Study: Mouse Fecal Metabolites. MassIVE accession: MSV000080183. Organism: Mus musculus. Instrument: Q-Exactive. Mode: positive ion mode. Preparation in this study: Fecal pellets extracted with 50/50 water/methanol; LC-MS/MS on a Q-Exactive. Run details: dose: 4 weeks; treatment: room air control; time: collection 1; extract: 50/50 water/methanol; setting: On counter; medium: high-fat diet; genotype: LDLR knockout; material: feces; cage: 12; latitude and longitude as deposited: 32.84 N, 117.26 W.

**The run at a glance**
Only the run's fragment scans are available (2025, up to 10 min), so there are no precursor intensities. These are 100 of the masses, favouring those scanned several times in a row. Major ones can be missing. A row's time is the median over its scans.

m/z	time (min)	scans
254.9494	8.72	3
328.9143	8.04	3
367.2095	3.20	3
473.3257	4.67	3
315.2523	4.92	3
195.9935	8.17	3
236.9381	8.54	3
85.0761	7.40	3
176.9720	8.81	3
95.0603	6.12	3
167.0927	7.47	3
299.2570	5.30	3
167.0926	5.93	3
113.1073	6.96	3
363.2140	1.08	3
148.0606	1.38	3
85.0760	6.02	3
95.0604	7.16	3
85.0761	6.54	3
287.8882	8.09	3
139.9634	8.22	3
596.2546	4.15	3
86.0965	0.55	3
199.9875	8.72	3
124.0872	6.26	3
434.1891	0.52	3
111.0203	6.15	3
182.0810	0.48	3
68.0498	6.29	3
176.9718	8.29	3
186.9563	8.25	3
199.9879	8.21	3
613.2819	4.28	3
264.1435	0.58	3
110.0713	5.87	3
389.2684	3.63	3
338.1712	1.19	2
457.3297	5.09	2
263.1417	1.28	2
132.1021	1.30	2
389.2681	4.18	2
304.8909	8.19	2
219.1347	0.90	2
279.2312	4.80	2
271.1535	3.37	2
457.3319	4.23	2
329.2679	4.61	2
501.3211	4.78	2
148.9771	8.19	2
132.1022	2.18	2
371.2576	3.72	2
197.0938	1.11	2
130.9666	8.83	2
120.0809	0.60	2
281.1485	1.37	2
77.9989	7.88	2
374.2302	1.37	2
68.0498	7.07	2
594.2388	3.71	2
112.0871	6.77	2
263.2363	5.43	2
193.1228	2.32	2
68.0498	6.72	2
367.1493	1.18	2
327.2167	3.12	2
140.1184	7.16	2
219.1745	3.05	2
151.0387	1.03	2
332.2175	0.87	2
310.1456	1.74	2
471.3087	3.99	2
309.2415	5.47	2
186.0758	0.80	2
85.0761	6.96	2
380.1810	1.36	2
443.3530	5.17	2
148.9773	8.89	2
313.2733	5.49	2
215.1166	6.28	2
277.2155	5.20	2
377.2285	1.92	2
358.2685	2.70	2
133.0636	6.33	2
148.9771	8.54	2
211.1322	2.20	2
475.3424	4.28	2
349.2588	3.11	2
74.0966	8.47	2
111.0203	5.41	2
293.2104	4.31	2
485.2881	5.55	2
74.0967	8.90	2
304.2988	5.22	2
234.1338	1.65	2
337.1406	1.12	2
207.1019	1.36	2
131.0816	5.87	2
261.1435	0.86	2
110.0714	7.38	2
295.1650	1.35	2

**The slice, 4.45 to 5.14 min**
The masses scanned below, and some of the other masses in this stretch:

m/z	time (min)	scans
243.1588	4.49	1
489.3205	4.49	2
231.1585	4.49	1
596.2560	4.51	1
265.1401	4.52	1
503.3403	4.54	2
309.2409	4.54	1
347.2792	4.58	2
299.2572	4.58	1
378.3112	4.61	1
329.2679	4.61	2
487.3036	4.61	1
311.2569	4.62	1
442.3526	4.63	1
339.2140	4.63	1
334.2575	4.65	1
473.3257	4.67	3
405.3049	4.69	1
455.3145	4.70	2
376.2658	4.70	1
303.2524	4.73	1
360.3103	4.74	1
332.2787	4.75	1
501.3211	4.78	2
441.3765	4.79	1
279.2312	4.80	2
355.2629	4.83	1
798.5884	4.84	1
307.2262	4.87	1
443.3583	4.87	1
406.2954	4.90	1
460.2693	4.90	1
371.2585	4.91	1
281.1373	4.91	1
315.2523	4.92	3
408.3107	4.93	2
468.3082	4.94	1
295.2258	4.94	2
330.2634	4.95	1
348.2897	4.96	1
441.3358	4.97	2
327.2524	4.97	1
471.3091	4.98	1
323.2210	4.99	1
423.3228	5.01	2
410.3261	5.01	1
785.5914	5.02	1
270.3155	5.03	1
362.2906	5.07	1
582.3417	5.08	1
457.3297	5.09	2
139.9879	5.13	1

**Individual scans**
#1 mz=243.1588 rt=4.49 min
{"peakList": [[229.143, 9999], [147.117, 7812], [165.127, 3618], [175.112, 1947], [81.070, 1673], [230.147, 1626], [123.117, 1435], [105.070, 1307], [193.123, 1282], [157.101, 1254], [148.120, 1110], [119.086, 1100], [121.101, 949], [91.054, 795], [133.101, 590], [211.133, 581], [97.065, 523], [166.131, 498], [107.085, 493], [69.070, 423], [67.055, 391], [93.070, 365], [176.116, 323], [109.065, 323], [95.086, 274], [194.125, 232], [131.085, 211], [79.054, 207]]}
A weak lead: FA 12:2;O2 methyl ester, C13H22O4, [M+H]+. Confidence 0.54.
Annotated peaks: 229.143 = C12H21O4+ loss of CH2 | 211.133 = C12H19O3+ loss of CH4O | 193.123 = C12H17O2+ | 175.112 = C12H15O+ | 165.127 = C11H17O+ loss of C2H6O3 | 157.101 = C12H13+ | 147.117 = C11H15+ | 133.101 = C10H13+ | 123.117 = C9H15+ loss of C4H8O4 | 121.101 = C9H13+ loss of C4H10O4 | 119.086 = C9H11+ | 107.085 = C8H11+ loss of C5H12O4 | 105.070 = C8H9+ | 97.065 = C6H9O+ loss of C7H14O3 | 91.054 = C7H7+ | 81.070 = C6H9+ loss of C7H14O4 | 69.070 = C5H9+ loss of C8H14O4

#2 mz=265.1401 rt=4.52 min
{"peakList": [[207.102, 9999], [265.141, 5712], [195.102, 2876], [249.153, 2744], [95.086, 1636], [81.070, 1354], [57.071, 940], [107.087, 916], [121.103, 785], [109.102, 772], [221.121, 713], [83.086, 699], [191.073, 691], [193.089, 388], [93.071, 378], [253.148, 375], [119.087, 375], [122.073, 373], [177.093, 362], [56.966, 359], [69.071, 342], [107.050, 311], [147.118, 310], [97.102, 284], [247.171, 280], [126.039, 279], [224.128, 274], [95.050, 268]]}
Elutes with scan 1, and together they fit one molecule, C13H22O4, as [M+H]+ there and [M+Na]+ here. So this ion is probably C13H22NaO4+.

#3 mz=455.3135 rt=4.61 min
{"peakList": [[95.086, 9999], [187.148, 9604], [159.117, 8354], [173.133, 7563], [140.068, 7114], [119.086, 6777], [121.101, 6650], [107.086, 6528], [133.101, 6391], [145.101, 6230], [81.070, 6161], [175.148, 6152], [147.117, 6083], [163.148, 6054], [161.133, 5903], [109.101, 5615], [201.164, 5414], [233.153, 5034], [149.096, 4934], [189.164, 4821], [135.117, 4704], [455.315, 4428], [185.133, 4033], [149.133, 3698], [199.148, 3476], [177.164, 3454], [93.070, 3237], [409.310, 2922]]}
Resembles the [M+H-H2O]+ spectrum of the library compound (C=C(C)C1CCC2(C(=O)O)CCC3(C)C(CCC4C5(C)CCC(=O)C(C)(C)C5C(O)CC43C)C12, m/z 453.3363); the precursor differs by +O -CH2. That gives C29H43O4+. The formula is firmer than the structure.
Annotated peaks: 455.315 = precursor | 409.310 = C28H41O2+ loss of CH2O2 | 233.153 = C15H21O2+ | 201.164 = C15H21+ | 189.164 = C14H21+ | 187.148 = C14H19+ | 185.133 = C14H17+ | 177.164 = C13H21+ | 175.148 = C13H19+ | 173.133 = C13H17+ | 163.148 = C12H19+ | 161.133 = C12H17+ | 159.117 = C12H15+ | 149.133 = C11H17+ | 149.096 = C10H13O+ | 147.117 = C11H15+ | 145.101 = C11H13+ | 135.117 = C10H15+ | 133.101 = C10H13+ | 121.101 = C9H13+ | 119.086 = C9H11+ | 109.101 = C8H13+ | 107.086 = C8H11+ | 81.070 = C6H9+

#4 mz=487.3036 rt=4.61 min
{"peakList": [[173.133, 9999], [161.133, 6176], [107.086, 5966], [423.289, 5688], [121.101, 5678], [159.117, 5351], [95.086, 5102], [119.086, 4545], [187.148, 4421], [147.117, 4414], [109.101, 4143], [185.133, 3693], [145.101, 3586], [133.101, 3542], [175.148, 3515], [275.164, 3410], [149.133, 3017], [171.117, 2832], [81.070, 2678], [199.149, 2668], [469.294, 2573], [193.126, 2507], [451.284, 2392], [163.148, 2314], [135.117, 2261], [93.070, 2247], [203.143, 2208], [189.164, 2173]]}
Tentative composition C29H43O6+. Confidence 0.70.
Annotated peaks: 469.294 = C29H41O5+ loss of H2O | 451.284 = C29H39O4+ loss of 2 H2O | 423.289 = C28H39O3+ loss of CH2O2 + H2O | 275.164 = C17H23O3+ | 203.143 = C14H19O+ | 199.149 = C15H19+ | 189.164 = C14H21+ | 187.148 = C14H19+ | 185.133 = C14H17+ | 175.148 = C13H19+ | 173.133 = C13H17+ | 171.117 = C13H15+ | 163.148 = C12H19+ | 161.133 = C12H17+ | 159.117 = C12H15+ | 149.133 = C11H17+ | 147.117 = C11H15+ | 145.101 = C11H13+ | 135.117 = C10H15+ | 133.101 = C10H13+ | 121.101 = C9H13+ | 119.086 = C9H11+ | 109.101 = C8H13+ | 107.086 = C8H11+ | 95.086 = C7H11+ | 93.070 = C7H9+ | 81.070 = C6H9+

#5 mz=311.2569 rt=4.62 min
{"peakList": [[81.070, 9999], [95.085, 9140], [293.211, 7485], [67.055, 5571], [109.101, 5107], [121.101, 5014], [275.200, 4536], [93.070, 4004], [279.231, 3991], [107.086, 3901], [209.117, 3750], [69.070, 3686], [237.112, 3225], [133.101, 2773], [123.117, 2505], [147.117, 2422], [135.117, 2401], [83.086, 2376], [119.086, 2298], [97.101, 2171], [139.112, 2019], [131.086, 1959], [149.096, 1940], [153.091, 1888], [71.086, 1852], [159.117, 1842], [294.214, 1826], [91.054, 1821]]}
Composition C19H35O3+; not identified further. Confidence 1.00.
Annotated peaks: 279.231 = C18H31O2+ loss of CH4O | 159.117 = C12H15+ | 153.091 = C9H13O2+ loss of C10H22O | 149.096 = C10H13O+ | 147.117 = C11H15+ | 139.112 = C9H15O+ loss of C10H20O2 | 135.117 = C10H15+ loss of C9H20O3 | 133.101 = C10H13+ | 131.086 = C10H11+ | 123.117 = C9H15+ loss of C10H20O3 | 121.101 = C9H13+ loss of C10H22O3 | 119.086 = C9H11+ | 109.101 = C8H13+ | 107.086 = C8H11+ | 97.101 = C7H13+ | 95.085 = C7H11+ | 93.070 = C7H9+ | 91.054 = C7H7+ | 83.086 = C6H11+ | 81.070 = C6H9+ | 71.086 = C5H11+ | 69.070 = C5H9+ | 67.055 = C5H7+

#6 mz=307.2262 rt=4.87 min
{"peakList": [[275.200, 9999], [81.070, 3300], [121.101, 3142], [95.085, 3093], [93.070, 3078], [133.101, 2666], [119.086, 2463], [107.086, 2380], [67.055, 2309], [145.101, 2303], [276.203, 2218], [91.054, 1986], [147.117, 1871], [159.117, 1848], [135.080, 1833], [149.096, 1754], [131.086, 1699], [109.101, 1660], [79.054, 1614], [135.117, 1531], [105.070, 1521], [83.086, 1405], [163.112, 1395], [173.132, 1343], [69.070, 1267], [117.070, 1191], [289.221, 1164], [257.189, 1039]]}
Composition C19H31O3+; not identified further. Confidence 1.00.
Annotated peaks: 275.200 = C18H27O2+ loss of CH4O | 257.189 = C18H25O+ | 173.132 = C13H17+ loss of C6H14O3 | 163.112 = C11H15O+ loss of C8H16O2 | 159.117 = C12H15+ loss of C7H16O3 | 149.096 = C10H13O+ loss of C9H18O2 | 147.117 = C11H15+ loss of C8H16O3 | 145.101 = C11H13+ loss of C8H18O3 | 135.117 = C10H15+ loss of C9H16O3 | 135.080 = C9H11O+ loss of C10H20O2 | 133.101 = C10H13+ loss of C9H18O3 | 131.086 = C10H11+ loss of C9H20O3 | 121.101 = C9H13+ loss of C10H18O3 | 119.086 = C9H11+ loss of C10H20O3 | 117.070 = C9H9+ loss of C10H22O3 | 109.101 = C8H13+ loss of C11H18O3 | 107.086 = C8H11+ | 105.070 = C8H9+ | 95.085 = C7H11+ | 93.070 = C7H9+ | 91.054 = C7H7+ | 83.086 = C6H11+ | 81.070 = C6H9+ | 79.054 = C6H7+ | 69.070 = C5H9+ | 67.055 = C5H7+

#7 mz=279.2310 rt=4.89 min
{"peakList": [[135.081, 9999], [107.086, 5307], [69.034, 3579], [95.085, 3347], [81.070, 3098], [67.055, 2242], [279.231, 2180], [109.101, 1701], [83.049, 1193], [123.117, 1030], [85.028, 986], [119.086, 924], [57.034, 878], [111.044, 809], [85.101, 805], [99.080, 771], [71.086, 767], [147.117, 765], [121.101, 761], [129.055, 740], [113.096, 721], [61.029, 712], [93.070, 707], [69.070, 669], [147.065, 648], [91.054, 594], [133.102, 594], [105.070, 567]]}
Composition C18H31O2+; not identified further. Confidence 1.00.
Annotated peaks: 279.231 = precursor | 147.117 = C11H15+ loss of C7H16O2 | 135.081 = C9H11O+ loss of C9H20O | 133.102 = C10H13+ loss of C8H18O2 | 123.117 = C9H15+ loss of C9H16O2 | 121.101 = C9H13+ loss of C9H18O2 | 119.086 = C9H11+ loss of C9H20O2 | 113.096 = C7H13O+ loss of C11H18O | 111.044 = C6H7O2+ loss of C12H24 | 109.101 = C8H13+ loss of C10H18O2 | 107.086 = C8H11+ loss of C10H20O2 | 105.070 = C8H9+ loss of C10H22O2 | 99.080 = C6H11O+ loss of C12H20O | 95.085 = C7H11+ loss of C11H20O2 | 93.070 = C7H9+ loss of C11H22O2 | 91.054 = C7H7+ loss of C11H24O2 | 85.101 = C6H13+ loss of C12H18O2 | 85.028 = C4H5O2+ loss of C14H26 | 83.049 = C5H7O+ loss of C13H24O | 81.070 = C6H9+ loss of C12H22O2 | 71.086 = C5H11+ | 69.070 = C5H9+ | 69.034 = C4H5O+ | 67.055 = C5H7+ | 61.029 = C2H5O2+ | 57.034 = C3H5O+

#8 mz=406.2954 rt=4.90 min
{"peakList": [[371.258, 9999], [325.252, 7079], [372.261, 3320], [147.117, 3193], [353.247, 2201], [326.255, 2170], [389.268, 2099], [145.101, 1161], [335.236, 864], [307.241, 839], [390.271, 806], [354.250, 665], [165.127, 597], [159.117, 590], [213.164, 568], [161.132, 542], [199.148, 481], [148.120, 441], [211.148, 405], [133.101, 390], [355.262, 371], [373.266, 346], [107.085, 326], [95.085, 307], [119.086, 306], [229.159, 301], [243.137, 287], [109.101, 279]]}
C24H40NO4+; most likely C24H36O4 as [M+NH4]+. No structure assigned. Confidence 0.98. Likely class: Steroids and steroid derivatives.
Annotated peaks: 389.268 = C24H37O4+ loss of NH3 | 371.258 = C24H35O3+ loss of H2O + NH3 | 353.247 = C24H33O2+ loss of 2 H2O + NH3 | 335.236 = C24H31O+ | 325.252 = C23H33O+ | 307.241 = C23H31+ | 213.164 = C16H21+ loss of C8H19NO4 | 211.148 = C16H19+ | 199.148 = C15H19+ | 165.127 = C11H17O+ | 161.132 = C12H17+ | 159.117 = C12H15+ | 147.117 = C11H15+ | 145.101 = C11H13+
Chance of each structure for C24H36O4 [M+NH4]+: 3,12-Diketocholanic acid, CC(CCC(=O)O)C1CCC2C3CCC4CC(=O)CCC4(C)C3CC(=O)C12C, p=0.45 | 3,7-Diketocholanic acid, CC(CCC(=O)O)C1CCC2C3C(=O)CC4CC(=O)CCC4(C)C3CCC12C, p=0.07 | other, p=0.48

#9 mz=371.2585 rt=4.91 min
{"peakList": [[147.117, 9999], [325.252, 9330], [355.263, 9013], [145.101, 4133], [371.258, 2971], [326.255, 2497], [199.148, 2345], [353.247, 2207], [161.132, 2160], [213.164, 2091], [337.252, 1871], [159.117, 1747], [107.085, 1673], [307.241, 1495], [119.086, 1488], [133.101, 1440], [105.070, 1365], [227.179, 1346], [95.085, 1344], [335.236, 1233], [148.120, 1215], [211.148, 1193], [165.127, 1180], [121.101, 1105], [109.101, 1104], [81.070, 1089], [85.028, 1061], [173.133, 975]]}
Appears at about the same time as scan 8, and the two masses fit one molecule, C24H36O4, as [M+NH4]+ there and [M+H-H2O]+ here. That would make the ion C24H35O3+.
Annotated peaks: 371.258 = precursor | 353.247 = C24H33O2+ loss of H2O | 335.236 = C24H31O+ loss of 2 H2O | 325.252 = C23H33O+ loss of CH2O2 | 307.241 = C23H31+ loss of CH2O2 + H2O | 227.179 = C17H23+ loss of C7H12O3 | 213.164 = C16H21+ loss of C8H14O3 | 211.148 = C16H19+ loss of C8H16O3 | 199.148 = C15H19+ loss of C9H16O3 | 173.133 = C13H17+ loss of C11H18O3 | 165.127 = C11H17O+ | 161.132 = C12H17+ | 159.117 = C12H15+ | 147.117 = C11H15+ | 145.101 = C11H13+ | 133.101 = C10H13+ | 121.101 = C9H13+ | 119.086 = C9H11+ | 109.101 = C8H13+ | 107.085 = C8H11+ | 105.070 = C8H9+ | 95.085 = C7H11+ | 85.028 = C4H5O2+ | 81.070 = C6H9+

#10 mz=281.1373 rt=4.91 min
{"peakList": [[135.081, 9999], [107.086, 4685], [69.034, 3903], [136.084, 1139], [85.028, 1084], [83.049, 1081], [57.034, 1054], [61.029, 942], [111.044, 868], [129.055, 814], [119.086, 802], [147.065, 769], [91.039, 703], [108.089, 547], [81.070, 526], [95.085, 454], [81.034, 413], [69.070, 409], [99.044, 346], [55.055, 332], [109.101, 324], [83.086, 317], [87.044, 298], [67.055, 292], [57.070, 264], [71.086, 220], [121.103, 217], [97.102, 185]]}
Composition C15H21O5+; not identified further. Confidence 1.00.
Annotated peaks: 147.065 = C6H11O4+ loss of C9H10O | 135.081 = C9H11O+ loss of C6H10O4 | 129.055 = C6H9O3+ loss of C9H12O2 | 119.086 = C9H11+ loss of C6H10O5 | 111.044 = C6H7O2+ loss of C9H14O3 | 107.086 = C8H11+ loss of C7H10O5 | 95.085 = C7H11+ loss of C8H10O5 | 91.039 = C3H7O3+ loss of C12H14O2 | 85.028 = C4H5O2+ loss of C11H16O3 | 83.049 = C5H7O+ loss of C10H14O4 | 81.070 = C6H9+ | 81.034 = C5H5O+ | 69.070 = C5H9+ | 69.034 = C4H5O+ | 61.029 = C2H5O2+ | 57.034 = C3H5O+
Chance of each structure for C15H22O6 [M+H-H2O]+: Cc1ccc(C2OC(CO)C(O)C(C(O)CO)O2)cc1C, p=0.27 | Cc1ccc(C2OCC(O)C(C(O)C(O)CO)O2)cc1C, p=0.09 | Cc1ccc(C2OCC(O)C(C(O)C(O)CO)O2)c(C)c1, p=0.07 | other, p=0.57

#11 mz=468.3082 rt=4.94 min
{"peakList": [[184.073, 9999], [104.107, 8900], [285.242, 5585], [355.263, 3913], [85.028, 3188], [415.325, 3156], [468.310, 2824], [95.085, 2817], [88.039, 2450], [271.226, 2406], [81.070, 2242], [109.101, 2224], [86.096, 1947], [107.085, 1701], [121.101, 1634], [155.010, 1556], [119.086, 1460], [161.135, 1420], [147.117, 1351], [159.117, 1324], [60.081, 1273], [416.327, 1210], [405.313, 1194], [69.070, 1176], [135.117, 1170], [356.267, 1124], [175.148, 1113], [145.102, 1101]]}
[M+H]+ of LPC 14:0, C22H46NO7P (rule-based lipid annotation).
Annotated peaks: 468.310 = precursor | 285.242 = C17H33O3+ loss of C5H14NO4P | 271.226 = C16H31O3+ loss of C6H16NO4P | 184.073 = C5H15NO4P+ | 175.148 = C13H19+ | 159.117 = C12H15+ | 155.010 = C3H8O5P+ | 147.117 = C11H15+ | 145.102 = C11H13+ | 135.117 = C10H15+ | 121.101 = C9H13+ | 119.086 = C9H11+ | 109.101 = C8H13+ | 107.085 = C8H11+ | 104.107 = C5H14NO+ | 95.085 = C7H11+ | 88.039 = C3H6NO2+ | 86.096 = C5H12N+ | 85.028 = C4H5O2+ | 81.070 = C6H9+ | 69.070 = C5H9+ | 60.081 = C3H10N+

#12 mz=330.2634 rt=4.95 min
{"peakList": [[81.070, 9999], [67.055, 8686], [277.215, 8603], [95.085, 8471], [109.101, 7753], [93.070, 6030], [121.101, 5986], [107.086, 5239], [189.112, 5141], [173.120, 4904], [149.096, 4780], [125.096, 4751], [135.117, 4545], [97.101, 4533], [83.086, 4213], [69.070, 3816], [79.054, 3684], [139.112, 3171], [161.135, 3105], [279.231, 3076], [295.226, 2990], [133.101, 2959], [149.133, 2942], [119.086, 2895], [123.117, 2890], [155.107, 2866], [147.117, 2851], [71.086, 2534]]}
Composition C18H36NO4+; not identified further. Confidence 1.00.
Annotated peaks: 295.226 = C18H31O3+ loss of H2O + NH3 | 277.215 = C18H29O2+ loss of 2 H2O + NH3 | 189.112 = C9H17O4+ loss of C9H19N | 173.120 = C12H15N+• | 155.107 = C9H15O2+ loss of C9H21NO2 | 149.133 = C11H17+ | 149.096 = C10H13O+ | 147.117 = C11H15+ | 139.112 = C9H15O+ loss of C9H21NO3 | 135.117 = C10H15+ | 133.101 = C10H13+ | 125.096 = C8H13O+ | 123.117 = C9H15+ | 121.101 = C9H13+ | 119.086 = C9H11+ | 109.101 = C8H13+ | 107.086 = C8H11+ | 97.101 = C7H13+ | 95.085 = C7H11+ | 93.070 = C7H9+ | 83.086 = C6H11+ | 81.070 = C6H9+ | 79.054 = C6H7+ | 71.086 = C5H11+ | 69.070 = C5H9+ | 67.055 = C5H7+

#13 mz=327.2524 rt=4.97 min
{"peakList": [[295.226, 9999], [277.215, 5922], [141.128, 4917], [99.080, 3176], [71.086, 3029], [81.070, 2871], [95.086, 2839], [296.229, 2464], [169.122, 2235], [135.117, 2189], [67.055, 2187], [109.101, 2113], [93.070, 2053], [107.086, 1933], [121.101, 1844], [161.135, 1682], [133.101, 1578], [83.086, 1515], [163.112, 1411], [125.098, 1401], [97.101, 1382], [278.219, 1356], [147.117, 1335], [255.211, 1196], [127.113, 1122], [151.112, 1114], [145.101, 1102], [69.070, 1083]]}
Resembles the [M+H-H2O]+ spectrum of FA 18:1;O methyl ester (m/z 295.2632); the precursor differs by +O2. That gives C19H35O4+. The link is tentative.
Annotated peaks: 295.226 = C18H31O3+ loss of CH4O | 277.215 = C18H29O2+ | 169.122 = C10H17O2+ loss of C9H18O2 | 151.112 = C10H15O+ loss of C9H20O3 | 147.117 = C11H15+ | 135.117 = C10H15+ loss of C9H20O4 | 133.101 = C10H13+ | 121.101 = C9H13+ | 109.101 = C8H13+ | 107.086 = C8H11+ | 97.101 = C7H13+ | 95.086 = C7H11+ | 93.070 = C7H9+ | 83.086 = C6H11+ | 81.070 = C6H9+ | 71.086 = C5H11+ | 69.070 = C5H9+ | 67.055 = C5H7+

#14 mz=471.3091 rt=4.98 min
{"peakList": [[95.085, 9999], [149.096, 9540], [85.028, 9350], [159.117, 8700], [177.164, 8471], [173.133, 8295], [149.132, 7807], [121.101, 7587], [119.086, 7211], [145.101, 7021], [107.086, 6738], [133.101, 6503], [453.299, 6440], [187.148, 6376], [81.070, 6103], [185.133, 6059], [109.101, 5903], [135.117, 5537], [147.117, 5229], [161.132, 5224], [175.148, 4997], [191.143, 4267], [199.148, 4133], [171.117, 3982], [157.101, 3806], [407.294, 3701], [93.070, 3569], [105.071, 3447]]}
C29H43O5+; most likely C29H42O5 as [M+H]+. No structure assigned. Confidence 0.78.
Annotated peaks: 453.299 = C29H41O4+ loss of H2O | 407.294 = C28H39O2+ loss of CH2O2 + H2O | 199.148 = C15H19+ | 191.143 = C13H19O+ | 187.148 = C14H19+ | 185.133 = C14H17+ | 177.164 = C13H21+ | 175.148 = C13H19+ | 173.133 = C13H17+ | 171.117 = C13H15+ | 161.132 = C12H17+ | 159.117 = C12H15+ | 157.101 = C12H13+ | 149.132 = C11H17+ | 149.096 = C10H13O+ | 147.117 = C11H15+ | 145.101 = C11H13+ | 135.117 = C10H15+ | 133.101 = C10H13+ | 121.101 = C9H13+ | 119.086 = C9H11+ | 109.101 = C8H13+ | 107.086 = C8H11+ | 105.071 = C8H9+ | 95.085 = C7H11+ | 93.070 = C7H9+ | 85.028 = C4H5O2+ | 81.070 = C6H9+

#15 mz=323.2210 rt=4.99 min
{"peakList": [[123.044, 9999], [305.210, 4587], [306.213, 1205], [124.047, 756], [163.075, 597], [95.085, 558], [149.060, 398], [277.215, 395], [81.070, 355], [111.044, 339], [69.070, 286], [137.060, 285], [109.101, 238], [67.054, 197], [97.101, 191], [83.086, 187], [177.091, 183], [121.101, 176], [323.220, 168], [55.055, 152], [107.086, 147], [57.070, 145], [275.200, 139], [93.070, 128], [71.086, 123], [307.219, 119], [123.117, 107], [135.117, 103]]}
Composition C19H31O4+; not identified further. Confidence 1.00.
Annotated peaks: 323.220 = precursor | 305.210 = C19H29O3+ loss of H2O | 163.075 = C10H11O2+ loss of C9H20O2 | 123.044 = C7H7O2+ | 95.085 = C7H11+

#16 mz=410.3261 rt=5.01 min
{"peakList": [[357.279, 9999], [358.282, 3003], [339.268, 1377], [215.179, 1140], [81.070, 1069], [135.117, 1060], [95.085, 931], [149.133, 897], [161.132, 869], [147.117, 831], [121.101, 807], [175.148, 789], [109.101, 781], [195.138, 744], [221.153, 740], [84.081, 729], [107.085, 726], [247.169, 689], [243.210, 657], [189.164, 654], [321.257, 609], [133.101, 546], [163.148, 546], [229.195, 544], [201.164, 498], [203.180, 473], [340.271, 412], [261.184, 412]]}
Composition C24H44NO4+; not identified further. Confidence 1.00.
Annotated peaks: 357.279 = C24H37O2+ loss of 2 H2O + NH3 | 339.268 = C24H35O+ | 321.257 = C24H33+ | 221.153 = C14H21O2+ loss of C10H23NO2 | 215.179 = C16H23+ | 203.180 = C15H23+ | 201.164 = C15H21+ | 195.138 = C12H19O2+ | 189.164 = C14H21+ | 175.148 = C13H19+ | 163.148 = C12H19+ | 161.132 = C12H17+ | 149.133 = C11H17+ | 147.117 = C11H15+ | 135.117 = C10H15+ | 133.101 = C10H13+ | 121.101 = C9H13+ | 109.101 = C8H13+ | 107.085 = C8H11+ | 95.085 = C7H11+ | 81.070 = C6H9+

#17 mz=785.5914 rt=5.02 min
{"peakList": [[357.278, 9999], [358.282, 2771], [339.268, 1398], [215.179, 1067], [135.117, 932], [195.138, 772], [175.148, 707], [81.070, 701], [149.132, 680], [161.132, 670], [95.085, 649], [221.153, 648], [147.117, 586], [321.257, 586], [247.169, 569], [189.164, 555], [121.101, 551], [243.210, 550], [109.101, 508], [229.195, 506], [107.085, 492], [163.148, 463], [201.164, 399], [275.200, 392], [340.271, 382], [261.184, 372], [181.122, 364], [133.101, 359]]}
Composition C48H81O8+; not identified further. Confidence 1.00.
Annotated peaks: 357.278 = C24H37O2+ | 339.268 = C24H35O+ | 321.257 = C24H33+ | 247.169 = C16H23O2+ | 243.210 = C18H27+ | 229.195 = C17H25+ | 221.153 = C14H21O2+ | 215.179 = C16H23+ | 195.138 = C12H19O2+ | 189.164 = C14H21+ | 175.148 = C13H19+ | 163.148 = C12H19+ | 161.132 = C12H17+ | 149.132 = C11H17+ | 147.117 = C11H15+ | 135.117 = C10H15+ | 121.101 = C9H13+ | 109.101 = C8H13+ | 107.085 = C8H11+ | 95.085 = C7H11+ | 81.070 = C6H9+
Chance of each structure for C24H40O4 [2M+H]+: ChenoDeoxyCholic acid, CC(CCC(=O)O)C1CCC2C3C(O)CC4CC(O)CCC4(C)C3CCC12C, p=0.26 | Deoxycholic acid, CC(CCC(=O)O)C1CCC2C3CCC4CC(O)CCC4(C)C3CC(O)C12C, p=0.20 | Hyodeoxycholic acid, CC(CCC(=O)O)C1CCC2C3CC(O)C4CC(O)CCC4(C)C3CCC12C, p=0.14 | 1beta,3alpha-Dihydroxy-5beta-cholan-24-oic Acid, CC(CCC(=O)O)C1CCC2C3CCC4CC(O)CC(O)C4(C)C3CCC12C, p=0.09 | CC(CCC(=O)O)C1CCC2C3CCC4CC(O)CCC4(C)C3C(O)CC12C, p=0.08 | other, p=0.23

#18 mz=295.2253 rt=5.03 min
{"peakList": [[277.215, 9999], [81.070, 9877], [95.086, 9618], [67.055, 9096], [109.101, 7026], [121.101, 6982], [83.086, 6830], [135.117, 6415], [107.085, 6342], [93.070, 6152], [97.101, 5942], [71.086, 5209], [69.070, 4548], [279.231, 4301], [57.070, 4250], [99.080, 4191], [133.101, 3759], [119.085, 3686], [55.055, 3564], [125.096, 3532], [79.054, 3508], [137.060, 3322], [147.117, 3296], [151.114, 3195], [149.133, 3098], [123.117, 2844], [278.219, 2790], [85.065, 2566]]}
Composition C18H31O3+; not identified further. Confidence 1.00.
Annotated peaks: 277.215 = C18H29O2+ loss of H2O | 149.133 = C11H17+ loss of C7H14O3 | 147.117 = C11H15+ loss of C7H16O3 | 137.060 = C8H9O2+ loss of C10H22O | 135.117 = C10H15+ loss of C8H16O3 | 133.101 = C10H13+ loss of C8H18O3 | 125.096 = C8H13O+ loss of C10H18O2 | 123.117 = C9H15+ loss of C9H16O3 | 121.101 = C9H13+ loss of C9H18O3 | 119.085 = C9H11+ loss of C9H20O3 | 109.101 = C8H13+ loss of C10H18O3 | 107.085 = C8H11+ loss of C10H20O3 | 99.080 = C6H11O+ loss of C12H20O2 | 97.101 = C7H13+ loss of C11H18O3 | 95.086 = C7H11+ | 93.070 = C7H9+ | 85.065 = C5H9O+ | 83.086 = C6H11+ | 81.070 = C6H9+ | 79.054 = C6H7+ | 71.086 = C5H11+ | 69.070 = C5H9+ | 67.055 = C5H7+ | 57.070 = C4H9+ | 55.055 = C4H7+

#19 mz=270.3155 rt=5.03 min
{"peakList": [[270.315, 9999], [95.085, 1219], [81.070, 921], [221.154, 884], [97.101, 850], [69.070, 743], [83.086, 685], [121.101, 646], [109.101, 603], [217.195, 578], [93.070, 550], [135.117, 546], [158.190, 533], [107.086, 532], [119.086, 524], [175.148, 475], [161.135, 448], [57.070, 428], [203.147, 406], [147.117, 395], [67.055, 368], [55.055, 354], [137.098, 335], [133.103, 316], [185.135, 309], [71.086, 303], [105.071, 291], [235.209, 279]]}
Tentative composition C18H40N+.

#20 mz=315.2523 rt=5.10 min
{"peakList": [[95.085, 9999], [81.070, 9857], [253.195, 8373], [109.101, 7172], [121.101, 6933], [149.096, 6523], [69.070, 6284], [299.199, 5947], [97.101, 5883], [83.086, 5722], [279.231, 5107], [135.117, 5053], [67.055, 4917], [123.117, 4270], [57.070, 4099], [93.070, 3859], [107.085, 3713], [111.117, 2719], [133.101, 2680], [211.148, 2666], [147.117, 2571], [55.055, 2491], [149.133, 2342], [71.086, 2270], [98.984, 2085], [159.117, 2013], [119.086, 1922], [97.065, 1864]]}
Composition C18H35O4+; not identified further. Confidence 0.98.
Annotated peaks: 279.231 = C18H31O2+ loss of 2 H2O | 159.117 = C12H15+ | 149.133 = C11H17+ | 149.096 = C10H13O+ | 147.117 = C11H15+ | 135.117 = C10H15+ | 133.101 = C10H13+ | 123.117 = C9H15+ loss of C9H20O4 | 121.101 = C9H13+ | 119.086 = C9H11+ | 111.117 = C8H15+ | 109.101 = C8H13+ | 107.085 = C8H11+ | 97.101 = C7H13+ | 97.065 = C6H9O+ | 95.085 = C7H11+ | 93.070 = C7H9+ | 83.086 = C6H11+ | 81.070 = C6H9+ | 71.086 = C5H11+ | 69.070 = C5H9+ | 67.055 = C5H7+ | 57.070 = C4H9+ | 55.055 = C4H7+

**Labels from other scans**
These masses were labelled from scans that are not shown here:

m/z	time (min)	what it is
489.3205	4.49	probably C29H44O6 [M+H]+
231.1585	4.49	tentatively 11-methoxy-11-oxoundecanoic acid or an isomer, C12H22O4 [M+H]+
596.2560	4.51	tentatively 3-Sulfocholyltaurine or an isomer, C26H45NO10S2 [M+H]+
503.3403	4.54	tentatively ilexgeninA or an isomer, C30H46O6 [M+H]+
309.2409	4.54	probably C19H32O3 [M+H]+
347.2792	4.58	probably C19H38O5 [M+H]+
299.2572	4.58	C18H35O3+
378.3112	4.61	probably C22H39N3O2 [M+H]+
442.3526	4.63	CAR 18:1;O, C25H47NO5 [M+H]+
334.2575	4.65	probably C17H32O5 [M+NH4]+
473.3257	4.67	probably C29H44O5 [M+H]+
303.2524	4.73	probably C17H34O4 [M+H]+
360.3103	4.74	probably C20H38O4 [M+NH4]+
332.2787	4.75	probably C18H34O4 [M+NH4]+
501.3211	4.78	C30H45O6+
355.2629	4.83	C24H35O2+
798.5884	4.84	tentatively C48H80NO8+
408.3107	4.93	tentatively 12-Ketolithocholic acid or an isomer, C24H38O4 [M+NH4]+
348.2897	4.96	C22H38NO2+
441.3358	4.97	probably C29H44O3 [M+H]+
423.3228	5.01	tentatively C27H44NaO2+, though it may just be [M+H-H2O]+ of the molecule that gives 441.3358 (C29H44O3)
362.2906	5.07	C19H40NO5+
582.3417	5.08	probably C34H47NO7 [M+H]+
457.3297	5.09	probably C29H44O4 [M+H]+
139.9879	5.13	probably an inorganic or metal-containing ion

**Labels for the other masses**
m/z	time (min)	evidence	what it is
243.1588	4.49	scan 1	tentatively FA 12:2;O2 methyl ester, C13H22O4 [M+H]+
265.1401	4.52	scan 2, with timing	probably [M+Na]+ of the molecule that gives 243.1588 (tentatively FA 12:2;O2 methyl ester)
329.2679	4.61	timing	probably [M+H-H2O]+ of the molecule that gives 347.2792 (C19H38O5)
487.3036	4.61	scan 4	tentatively C29H43O6+
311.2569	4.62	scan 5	C19H35O3+
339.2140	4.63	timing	probably [M+Na]+ of the molecule that gives 334.2575 (C17H32O5)
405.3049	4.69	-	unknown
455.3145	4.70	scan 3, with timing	probably [M+H-H2O]+ of the molecule that gives 473.3257 (C29H44O5)
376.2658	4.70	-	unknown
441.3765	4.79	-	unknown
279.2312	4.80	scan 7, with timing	probably [M+H-2H2O]+ of the molecule that gives 332.2787 (C18H34O4)
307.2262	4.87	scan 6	C19H31O3+
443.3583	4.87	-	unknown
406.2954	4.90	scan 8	probably C24H36O4 [M+NH4]+
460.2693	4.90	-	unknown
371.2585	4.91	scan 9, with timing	probably [M+H-H2O]+ of the molecule that gives 406.2954 (C24H36O4)
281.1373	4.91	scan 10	C15H21O5+
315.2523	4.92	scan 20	C18H35O4+
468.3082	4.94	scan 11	LPC 14:0, C22H46NO7P [M+H]+
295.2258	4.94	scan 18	C18H31O3+
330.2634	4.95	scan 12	C18H36NO4+
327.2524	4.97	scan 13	C19H35O4+
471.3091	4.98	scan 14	probably C29H42O5 [M+H]+
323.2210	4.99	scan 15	C19H31O4+
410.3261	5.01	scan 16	C24H44NO4+
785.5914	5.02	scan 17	C48H81O8+
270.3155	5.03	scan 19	tentatively C18H40N+

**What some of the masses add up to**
- At 4.49 min, 2 masses probably come from one molecule, tentatively FA 12:2;O2 methyl ester (C13H22O4): 243.1588 [M+H]+ and 265.1401 [M+Na]+.
- At 4.58 min, 2 masses probably come from one molecule, C19H38O5: 347.2792 [M+H]+ and 329.2679 [M+H-H2O]+.
- At 4.65 min, 2 masses probably come from one molecule, C17H32O5: 334.2575 [M+NH4]+ and 339.2140 [M+Na]+.
- At 4.67 min, 2 masses probably come from one molecule, C29H44O5: 473.3257 [M+H]+ and 455.3145 [M+H-H2O]+.
- At 4.75 min, 2 masses probably come from one molecule, C18H34O4: 332.2787 [M+NH4]+ and 279.2312 [M+H-2H2O]+.
- At 4.90 min, 2 masses probably come from one molecule, C24H36O4: 406.2954 [M+NH4]+ and 371.2585 [M+H-H2O]+.